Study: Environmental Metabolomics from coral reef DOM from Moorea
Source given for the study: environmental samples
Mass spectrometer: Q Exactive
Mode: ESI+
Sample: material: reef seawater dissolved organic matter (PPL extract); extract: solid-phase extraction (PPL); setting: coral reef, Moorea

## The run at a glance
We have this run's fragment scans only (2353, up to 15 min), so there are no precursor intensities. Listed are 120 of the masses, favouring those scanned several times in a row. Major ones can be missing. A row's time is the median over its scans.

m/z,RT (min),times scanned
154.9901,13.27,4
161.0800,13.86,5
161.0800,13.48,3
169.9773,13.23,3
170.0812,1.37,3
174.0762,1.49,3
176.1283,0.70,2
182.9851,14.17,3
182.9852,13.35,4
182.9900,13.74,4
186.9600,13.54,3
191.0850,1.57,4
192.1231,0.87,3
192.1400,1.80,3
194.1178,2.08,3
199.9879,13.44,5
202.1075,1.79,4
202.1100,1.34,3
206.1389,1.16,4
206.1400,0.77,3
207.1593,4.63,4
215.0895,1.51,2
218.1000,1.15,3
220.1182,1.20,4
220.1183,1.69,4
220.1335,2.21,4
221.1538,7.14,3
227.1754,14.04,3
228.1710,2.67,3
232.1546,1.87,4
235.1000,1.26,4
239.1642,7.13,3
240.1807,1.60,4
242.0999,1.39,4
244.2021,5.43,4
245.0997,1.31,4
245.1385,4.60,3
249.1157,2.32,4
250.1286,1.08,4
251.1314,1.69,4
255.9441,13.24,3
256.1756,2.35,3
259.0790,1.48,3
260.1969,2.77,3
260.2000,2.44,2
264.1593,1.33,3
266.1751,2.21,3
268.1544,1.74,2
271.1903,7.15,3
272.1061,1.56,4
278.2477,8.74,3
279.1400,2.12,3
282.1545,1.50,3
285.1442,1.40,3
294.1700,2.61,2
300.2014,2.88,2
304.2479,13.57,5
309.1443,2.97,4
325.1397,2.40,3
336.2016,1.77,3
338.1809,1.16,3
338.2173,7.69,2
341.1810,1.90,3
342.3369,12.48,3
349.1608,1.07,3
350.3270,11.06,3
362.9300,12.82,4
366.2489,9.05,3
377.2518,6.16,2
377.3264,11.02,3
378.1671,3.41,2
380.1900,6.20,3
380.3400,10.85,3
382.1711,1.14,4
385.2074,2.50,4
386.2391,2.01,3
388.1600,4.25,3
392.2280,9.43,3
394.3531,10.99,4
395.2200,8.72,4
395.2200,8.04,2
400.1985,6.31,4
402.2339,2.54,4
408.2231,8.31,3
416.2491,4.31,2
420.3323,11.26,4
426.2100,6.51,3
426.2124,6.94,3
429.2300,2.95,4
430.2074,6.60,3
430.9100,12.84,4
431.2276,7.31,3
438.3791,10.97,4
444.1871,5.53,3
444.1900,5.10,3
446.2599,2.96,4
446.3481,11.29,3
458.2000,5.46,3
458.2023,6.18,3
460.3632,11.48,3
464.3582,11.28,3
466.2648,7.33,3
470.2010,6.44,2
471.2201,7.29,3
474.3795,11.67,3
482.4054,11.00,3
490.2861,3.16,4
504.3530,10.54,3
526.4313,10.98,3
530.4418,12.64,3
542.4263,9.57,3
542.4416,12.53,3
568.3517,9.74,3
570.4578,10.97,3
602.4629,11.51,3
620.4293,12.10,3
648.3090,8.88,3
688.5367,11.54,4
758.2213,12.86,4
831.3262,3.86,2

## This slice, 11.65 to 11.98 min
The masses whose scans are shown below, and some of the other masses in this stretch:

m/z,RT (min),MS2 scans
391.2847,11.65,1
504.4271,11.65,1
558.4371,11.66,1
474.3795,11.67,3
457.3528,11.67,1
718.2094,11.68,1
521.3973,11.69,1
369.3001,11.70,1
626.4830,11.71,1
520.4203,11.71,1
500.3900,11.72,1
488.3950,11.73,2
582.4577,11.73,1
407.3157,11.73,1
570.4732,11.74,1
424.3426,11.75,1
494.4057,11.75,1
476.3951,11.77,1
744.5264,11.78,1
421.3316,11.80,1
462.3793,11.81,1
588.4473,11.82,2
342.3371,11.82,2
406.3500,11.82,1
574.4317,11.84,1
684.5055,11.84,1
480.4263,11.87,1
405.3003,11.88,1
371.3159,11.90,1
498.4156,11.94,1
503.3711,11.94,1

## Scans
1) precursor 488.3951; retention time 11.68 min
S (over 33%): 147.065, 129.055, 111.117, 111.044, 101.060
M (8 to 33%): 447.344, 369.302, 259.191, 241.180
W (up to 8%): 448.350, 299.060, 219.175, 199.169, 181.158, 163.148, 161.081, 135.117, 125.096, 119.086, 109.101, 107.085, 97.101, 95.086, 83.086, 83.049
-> Tentatively CCCCC(CC)COC(=O)CCCCOC(=O)CCCCCOC(=O)CCCCC(C)C or a related isomer (C27H50O6, [M+NH4]+). Likely class: Fatty Acyls.
Fragment ions: 83.049 C5H7O+; 95.086 C7H11+; 101.060 C5H9O2+; 109.101 C8H13+; 111.044 C6H7O2+; 111.117 C8H15+; 119.086 C9H11+; 129.055 C6H9O3+; 147.065 C6H11O4+; 163.148 C12H19+; 199.169 C12H23O2+; 219.175 C15H23O+; 241.180 C14H25O3+; 259.191 C14H27O4+

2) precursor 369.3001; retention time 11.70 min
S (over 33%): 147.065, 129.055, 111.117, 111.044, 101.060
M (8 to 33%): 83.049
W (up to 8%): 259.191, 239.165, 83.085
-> Ion formula C22H41O4+; adduct and structure open. Likely class: Fatty Acyls.
Fragment ions: 83.049 C5H7O+; 101.060 C5H9O2+; 111.044 C6H7O2+; 111.117 C8H15+; 129.055 C6H9O3+; 147.065 C6H11O4+

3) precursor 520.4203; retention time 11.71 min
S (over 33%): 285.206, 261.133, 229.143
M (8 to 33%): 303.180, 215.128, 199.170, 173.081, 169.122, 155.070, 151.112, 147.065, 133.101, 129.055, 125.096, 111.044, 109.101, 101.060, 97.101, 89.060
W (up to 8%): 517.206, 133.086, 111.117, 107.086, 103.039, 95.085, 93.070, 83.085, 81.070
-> Ion C28H58NO7+, likely [M+NH4]+ of C28H54O7; structure open.
Fragment ions: 81.070 C6H9+; 93.070 C7H9+; 95.085 C7H11+; 97.101 C7H13+; 101.060 C5H9O2+; 103.039 C4H7O3+; 107.086 C8H11+; 109.101 C8H13+; 111.044 C6H7O2+; 111.117 C8H15+; 125.096 C8H13O+; 129.055 C6H9O3+; 133.101 C10H13+; 147.065 C6H11O4+; 151.112 C10H15O+; 155.070 C8H11O3+; 169.122 C10H17O2+; 173.081 C8H13O4+; 199.170 C12H23O2+; 215.128 C11H19O4+; 229.143 C12H21O4+; 261.133 C12H21O6+; 285.206 C16H29O4+

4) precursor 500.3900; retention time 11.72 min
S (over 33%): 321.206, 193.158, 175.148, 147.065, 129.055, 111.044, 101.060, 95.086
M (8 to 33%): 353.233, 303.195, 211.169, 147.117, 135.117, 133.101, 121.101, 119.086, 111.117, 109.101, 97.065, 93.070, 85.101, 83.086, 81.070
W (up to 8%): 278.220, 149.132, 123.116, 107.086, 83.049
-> Low-mass fragments fit 149.132 C11H17+, 147.117 C11H15+, 147.065 C6H11O4+, 135.117 C10H15+, 133.101 C10H13+, 129.055 C6H9O3+, 121.101 C9H13+, 119.086 C9H11+, 111.117 C8H15+, 111.044 C6H7O2+, 109.101 C8H13+, 107.086 C8H11+, 101.060 C5H9O2+, 97.065 C6H9O+, 95.086 C7H11+, 93.070 C7H9+, 85.101 C6H13+, 83.086 C6H11+, 83.049 C5H7O+, 81.070 C6H9+.

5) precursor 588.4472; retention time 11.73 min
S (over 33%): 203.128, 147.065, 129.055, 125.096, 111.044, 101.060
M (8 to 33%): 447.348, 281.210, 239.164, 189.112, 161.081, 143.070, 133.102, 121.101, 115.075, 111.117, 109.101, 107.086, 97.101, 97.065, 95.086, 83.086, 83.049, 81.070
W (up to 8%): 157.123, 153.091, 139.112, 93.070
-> Tentative composition C32H62NO8+.
Fragment ions: 81.070 C6H9+; 83.049 C5H7O+; 83.086 C6H11+; 93.070 C7H9+; 95.086 C7H11+; 97.065 C6H9O+; 97.101 C7H13+; 101.060 C5H9O2+; 107.086 C8H11+; 109.101 C8H13+; 111.044 C6H7O2+; 111.117 C8H15+; 115.075 C6H11O2+; 121.101 C9H13+; 125.096 C8H13O+; 129.055 C6H9O3+; 133.102 C10H13+; 139.112 C9H15O+; 143.070 C7H11O3+; 147.065 C6H11O4+; 153.091 C9H13O2+; 157.123 C9H17O2+; 161.081 C7H13O4+; 189.112 C9H17O4+; 203.128 C10H19O4+; 239.164 C14H23O3+; 281.210 C17H29O3+

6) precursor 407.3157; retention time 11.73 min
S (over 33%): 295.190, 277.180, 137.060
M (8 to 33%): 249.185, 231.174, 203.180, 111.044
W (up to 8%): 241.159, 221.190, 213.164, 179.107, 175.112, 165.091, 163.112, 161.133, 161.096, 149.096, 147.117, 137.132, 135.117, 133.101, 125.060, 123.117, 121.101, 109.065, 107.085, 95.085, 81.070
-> Tentative composition C25H43O4+.
Fragment ions: 81.070 C6H9+; 111.044 C6H7O2+; 121.101 C9H13+; 135.117 C10H15+; 137.060 C8H9O2+; 147.117 C11H15+; 149.096 C10H13O+; 161.096 C11H13O+; 175.112 C12H15O+; 203.180 C15H23+; 213.164 C16H21+; 231.174 C16H23O+ loss of C9H20O3; 249.185 C16H25O2+ loss of C9H18O2; 277.180 C17H25O3+ loss of C8H18O; 295.190 C17H27O4+ loss of C8H16

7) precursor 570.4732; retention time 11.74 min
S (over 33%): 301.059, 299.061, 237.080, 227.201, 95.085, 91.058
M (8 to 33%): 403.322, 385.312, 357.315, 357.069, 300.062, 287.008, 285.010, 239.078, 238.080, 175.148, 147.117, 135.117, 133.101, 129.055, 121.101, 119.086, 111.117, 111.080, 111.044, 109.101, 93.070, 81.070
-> Tentative composition C33H64NO6+.
Fragment ions: 81.070 C6H9+; 93.070 C7H9+; 95.085 C7H11+; 109.101 C8H13+; 111.044 C6H7O2+; 111.080 C7H11O+; 111.117 C8H15+; 119.086 C9H11+; 121.101 C9H13+; 129.055 C6H9O3+; 133.101 C10H13+; 135.117 C10H15+; 147.117 C11H15+; 175.148 C13H19+; 227.201 C14H27O2+

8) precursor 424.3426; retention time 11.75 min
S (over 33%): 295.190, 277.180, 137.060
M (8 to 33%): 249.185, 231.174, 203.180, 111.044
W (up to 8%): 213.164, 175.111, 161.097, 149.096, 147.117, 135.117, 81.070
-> Tentative composition C25H46NO4+. This ion alone may not settle the call.
Fragment ions: 81.070 C6H9+; 111.044 C6H7O2+; 135.117 C10H15+; 137.060 C8H9O2+; 147.117 C11H15+; 149.096 C10H13O+; 161.097 C11H13O+; 175.111 C12H15O+; 203.180 C15H23+; 213.164 C16H21+; 231.174 C16H23O+; 249.185 C16H25O2+ loss of C9H21NO2; 295.190 C17H27O4+ loss of C8H19N

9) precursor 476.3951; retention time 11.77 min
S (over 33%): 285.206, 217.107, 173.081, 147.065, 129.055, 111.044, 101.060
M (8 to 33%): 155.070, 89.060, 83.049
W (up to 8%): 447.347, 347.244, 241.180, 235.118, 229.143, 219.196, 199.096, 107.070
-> Ion C26H54NO6+, likely [M+NH4]+ of C26H50O6; structure open.
Fragment ions: 83.049 C5H7O+; 101.060 C5H9O2+; 107.070 C4H11O3+; 111.044 C6H7O2+; 129.055 C6H9O3+; 147.065 C6H11O4+; 155.070 C8H11O3+; 173.081 C8H13O4+; 199.096 C10H15O4+; 217.107 C10H17O5+; 241.180 C14H25O3+; 347.244 C18H35O6+ loss of C8H19N

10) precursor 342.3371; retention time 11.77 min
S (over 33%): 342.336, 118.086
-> Ion formula C21H44NO2+; adduct and structure open.
Fragment ions: 118.086 C5H12NO2+; 342.336 precursor
Ranked candidates for C21H44NO2 [M]+: (2-hexadecoxy-2-oxoethyl)-trimethylazanium, CCCCCCCCCCCCCCCCOC(=O)C[N+](C)(C)C, p=0.18; other, p=0.82

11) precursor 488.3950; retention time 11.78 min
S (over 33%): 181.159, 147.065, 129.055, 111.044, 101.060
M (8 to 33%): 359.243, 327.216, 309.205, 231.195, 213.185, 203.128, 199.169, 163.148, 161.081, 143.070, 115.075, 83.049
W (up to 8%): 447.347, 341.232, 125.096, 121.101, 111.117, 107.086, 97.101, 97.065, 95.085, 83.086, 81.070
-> Ion C27H54NO6+, likely [M+NH4]+ of C27H50O6; structure open.
Fragment ions: 81.070 C6H9+; 83.049 C5H7O+; 83.086 C6H11+; 95.085 C7H11+; 97.101 C7H13+; 101.060 C5H9O2+; 107.086 C8H11+; 111.044 C6H7O2+; 111.117 C8H15+; 115.075 C6H11O2+; 121.101 C9H13+; 125.096 C8H13O+; 129.055 C6H9O3+; 143.070 C7H11O3+; 147.065 C6H11O4+; 161.081 C7H13O4+; 163.148 C12H19+; 181.159 C12H21O+; 199.169 C12H23O2+; 203.128 C10H19O4+; 213.185 C13H25O2+; 231.195 C13H27O3+; 359.243 C19H35O6+ loss of C8H19N

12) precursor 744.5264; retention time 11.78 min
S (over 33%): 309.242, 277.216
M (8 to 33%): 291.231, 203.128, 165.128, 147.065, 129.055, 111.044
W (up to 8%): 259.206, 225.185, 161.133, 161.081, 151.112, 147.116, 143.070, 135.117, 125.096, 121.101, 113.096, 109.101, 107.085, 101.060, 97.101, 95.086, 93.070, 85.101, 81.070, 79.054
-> Ranked ion formulas (unconfirmed): C40H74NO11+, score 0.79. If C40H74NO11+: peaks explained: 309.242 C19H33O3+, 291.231 C19H31O2+, 277.216 C18H29O2+, 259.206 C18H27O+, 203.128 C10H19O4+, 165.128 C11H17O+, 161.081 C7H13O4+, 151.112 C10H15O+, 147.065 C6H11O4+, 135.117 C10H15+, 129.055 C6H9O3+, 125.096 C8H13O+, 113.096 C7H13O+, 111.044 C6H7O2+, 109.101 C8H13+, 107.085 C8H11+, 101.060 C5H9O2+, 95.086 C7H11+, 85.101 C6H13+, 81.070 C6H9+.

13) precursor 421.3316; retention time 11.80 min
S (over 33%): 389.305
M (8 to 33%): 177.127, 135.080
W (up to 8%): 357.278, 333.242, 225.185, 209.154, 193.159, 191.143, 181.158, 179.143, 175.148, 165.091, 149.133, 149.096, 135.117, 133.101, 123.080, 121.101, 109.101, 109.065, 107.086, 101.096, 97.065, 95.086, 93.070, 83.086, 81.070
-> Ion formula C26H45O4+; adduct and structure open.
Fragment ions: 81.070 C6H9+; 93.070 C7H9+; 95.086 C7H11+; 101.096 C6H13O+; 107.086 C8H11+; 135.080 C9H11O+; 177.127 C12H17O+; 191.143 C13H19O+; 209.154 C13H21O2+; 389.305 C25H41O3+ loss of CH4O

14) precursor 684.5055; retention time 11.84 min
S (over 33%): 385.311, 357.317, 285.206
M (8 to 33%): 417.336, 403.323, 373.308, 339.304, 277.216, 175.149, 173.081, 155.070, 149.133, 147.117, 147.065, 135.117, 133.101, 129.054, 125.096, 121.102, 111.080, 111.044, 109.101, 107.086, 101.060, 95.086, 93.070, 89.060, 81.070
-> Low-mass fragments fit 173.081 C8H13O4+, 155.070 C8H11O3+, 149.133 C11H17+, 147.117 C11H15+, 147.065 C6H11O4+, 135.117 C10H15+, 133.101 C10H13+, 129.054 C6H9O3+, 125.096 C8H13O+, 121.102 C9H13+, 111.080 C7H11O+, 111.044 C6H7O2+, 109.101 C8H13+, 107.086 C8H11+, 101.060 C5H9O2+, 95.086 C7H11+, 93.070 C7H9+, 89.060 C4H9O2+, 81.070 C6H9+.

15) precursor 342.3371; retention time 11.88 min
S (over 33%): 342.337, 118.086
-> Ion formula C21H44NO2+; adduct and structure open. This scan alone may not settle the call.
Fragment ions: 118.086 C5H12NO2+; 342.337 precursor
Ranked candidates for C21H44NO2 [M]+: (2-hexadecoxy-2-oxoethyl)-trimethylazanium, CCCCCCCCCCCCCCCCOC(=O)C[N+](C)(C)C, p=0.16; other, p=0.84

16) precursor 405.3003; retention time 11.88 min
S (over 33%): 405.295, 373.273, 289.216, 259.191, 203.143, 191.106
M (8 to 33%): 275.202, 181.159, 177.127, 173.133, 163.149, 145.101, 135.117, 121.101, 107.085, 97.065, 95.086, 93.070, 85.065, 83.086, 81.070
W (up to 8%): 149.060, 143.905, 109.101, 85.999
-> Ion C25H41O4+, likely [M+H]+ of C25H40O4; structure open.
Fragment ions: 81.070 C6H9+; 83.086 C6H11+; 85.065 C5H9O+; 93.070 C7H9+; 95.086 C7H11+; 97.065 C6H9O+; 107.085 C8H11+; 109.101 C8H13+; 121.101 C9H13+; 135.117 C10H15+; 145.101 C11H13+; 149.060 C9H9O2+; 163.149 C12H19+; 173.133 C13H17+; 177.127 C12H17O+; 181.159 C12H21O+; 191.106 C12H15O2+; 203.143 C14H19O+; 259.191 C14H27O4+ loss of C11H14; 275.202 C18H27O2+ loss of C7H14O2; 289.216 C19H29O2+ loss of C6H12O2; 373.273 C24H37O3+ loss of CH4O

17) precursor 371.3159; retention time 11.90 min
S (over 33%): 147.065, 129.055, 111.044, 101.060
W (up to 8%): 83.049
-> Likely Di(2-ethylhexyl) adipate, CCCCC(CC)COC(=O)CCCCC(=O)OCC(CC)CCCC (C22H42O4, [M+H]+). Likely class: Fatty Acyls.
Fragment ions: 83.049 C5H7O+; 101.060 C5H9O2+; 111.044 C6H7O2+; 129.055 C6H9O3+; 147.065 C6H11O4+
Ranked candidates for C22H42O4 [M+H]+: Di(2-ethylhexyl) adipate, CCCCC(CC)COC(=O)CCCCC(=O)OCC(CC)CCCC, p=0.71; bis(2,2,4-trimethylpentyl) hexanedioate, CC(C)CC(C)(C)COC(=O)CCCCC(=O)OCC(C)(C)CC(C)C, p=0.05; Dioctyl adipate, CCCCCCCCOC(=O)CCCCC(=O)OCCCCCCCC, p=0.04; other, p=0.20

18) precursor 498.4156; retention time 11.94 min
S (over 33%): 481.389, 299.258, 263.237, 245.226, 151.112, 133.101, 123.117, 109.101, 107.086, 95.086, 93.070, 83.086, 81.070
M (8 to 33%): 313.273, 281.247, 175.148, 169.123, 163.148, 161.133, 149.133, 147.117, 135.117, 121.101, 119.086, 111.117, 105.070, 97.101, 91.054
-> Ion C29H56NO5+, likely [M+NH4]+ of C29H52O5; structure open.
Fragment ions: 81.070 C6H9+; 83.086 C6H11+; 91.054 C7H7+; 93.070 C7H9+; 95.086 C7H11+; 97.101 C7H13+; 105.070 C8H9+; 107.086 C8H11+; 109.101 C8H13+; 111.117 C8H15+; 119.086 C9H11+; 121.101 C9H13+; 123.117 C9H15+; 133.101 C10H13+; 135.117 C10H15+; 147.117 C11H15+; 149.133 C11H17+; 151.112 C10H15O+; 161.133 C12H17+; 163.148 C12H19+; 169.123 C10H17O2+; 175.148 C13H19+; 245.226 C18H29+; 263.237 C18H31O+; 281.247 C18H33O2+; 299.258 C18H35O3+ loss of C11H21NO2; 313.273 C19H37O3+ loss of C10H19NO2; 481.389 C29H53O5+ loss of NH3

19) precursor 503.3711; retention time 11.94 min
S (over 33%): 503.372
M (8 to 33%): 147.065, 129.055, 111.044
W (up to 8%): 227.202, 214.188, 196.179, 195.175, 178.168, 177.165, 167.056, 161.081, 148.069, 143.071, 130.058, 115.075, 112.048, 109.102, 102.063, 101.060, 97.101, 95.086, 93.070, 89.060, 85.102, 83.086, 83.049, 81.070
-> Appears at about the same time as scan 18, and the two masses fit one molecule, C29H52O5, as [M+NH4]+ there and [M+Na]+ here. So this ion is probably C29H52NaO5+.
Fragment ions: 81.070 C6H9+; 83.049 C5H7O+; 83.086 C6H11+; 85.102 C6H13+; 93.070 C7H9+; 95.086 C7H11+; 97.101 C7H13+; 101.060 C5H9O2+; 109.102 C8H13+; 111.044 C6H7O2+; 115.075 C6H11O2+; 129.055 C6H9O3+; 143.071 C7H11O3+; 147.065 C6H11O4+; 161.081 C7H13O4+; 195.175 C13H23O+; 227.202 C14H27O2+; 503.372 precursor

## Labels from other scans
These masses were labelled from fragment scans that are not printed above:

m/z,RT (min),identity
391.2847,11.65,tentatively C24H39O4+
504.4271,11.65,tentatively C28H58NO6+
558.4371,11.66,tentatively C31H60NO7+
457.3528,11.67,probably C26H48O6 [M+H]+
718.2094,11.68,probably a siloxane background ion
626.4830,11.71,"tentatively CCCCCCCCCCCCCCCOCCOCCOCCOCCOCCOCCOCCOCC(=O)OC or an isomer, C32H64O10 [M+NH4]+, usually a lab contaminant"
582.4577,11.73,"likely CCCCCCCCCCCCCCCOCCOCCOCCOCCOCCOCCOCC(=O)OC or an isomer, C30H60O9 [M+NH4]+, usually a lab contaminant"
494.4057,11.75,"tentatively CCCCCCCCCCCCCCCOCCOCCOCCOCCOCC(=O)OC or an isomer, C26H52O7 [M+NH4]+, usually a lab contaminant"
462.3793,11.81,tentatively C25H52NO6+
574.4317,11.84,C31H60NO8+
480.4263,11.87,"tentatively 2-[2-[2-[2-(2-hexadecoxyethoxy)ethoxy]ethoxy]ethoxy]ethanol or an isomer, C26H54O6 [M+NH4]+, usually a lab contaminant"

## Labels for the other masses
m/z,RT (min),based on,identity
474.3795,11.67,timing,probably [M+NH4]+ of the molecule that gives 457.3528 (C26H48O6)
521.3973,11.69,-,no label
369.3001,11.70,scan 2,C22H41O4+
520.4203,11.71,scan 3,probably C28H54O7 [M+NH4]+
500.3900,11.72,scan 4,no label
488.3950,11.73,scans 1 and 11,"tentatively CCCCC(CC)COC(=O)CCCCOC(=O)CCCCCOC(=O)CCCCC(C)C or an isomer, C27H50O6 [M+NH4]+"
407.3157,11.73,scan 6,tentatively C25H43O4+
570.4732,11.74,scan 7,tentatively C33H64NO6+
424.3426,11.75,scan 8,tentatively C25H46NO4+
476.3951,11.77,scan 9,probably C26H50O6 [M+NH4]+
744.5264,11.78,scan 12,no label
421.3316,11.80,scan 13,C26H45O4+
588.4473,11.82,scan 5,tentatively C32H62NO8+
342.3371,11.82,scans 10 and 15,C21H44NO2+
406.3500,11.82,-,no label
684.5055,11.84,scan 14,no label
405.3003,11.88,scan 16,probably C25H40O4 [M+H]+
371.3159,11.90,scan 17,"likely Di(2-ethylhexyl) adipate, C22H42O4 [M+H]+, usually a lab contaminant"
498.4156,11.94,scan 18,probably C29H52O5 [M+NH4]+
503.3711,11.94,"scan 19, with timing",probably [M+Na]+ of the molecule that gives 498.4156 (C29H52O5)

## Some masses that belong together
- At 11.67 min, 2 masses probably come from one molecule, C26H48O6: 457.3528 [M+H]+ and 474.3795 [M+NH4]+.
- At 11.94 min, 2 masses probably come from one molecule, C29H52O5: 498.4156 [M+NH4]+ and 503.3711 [M+Na]+.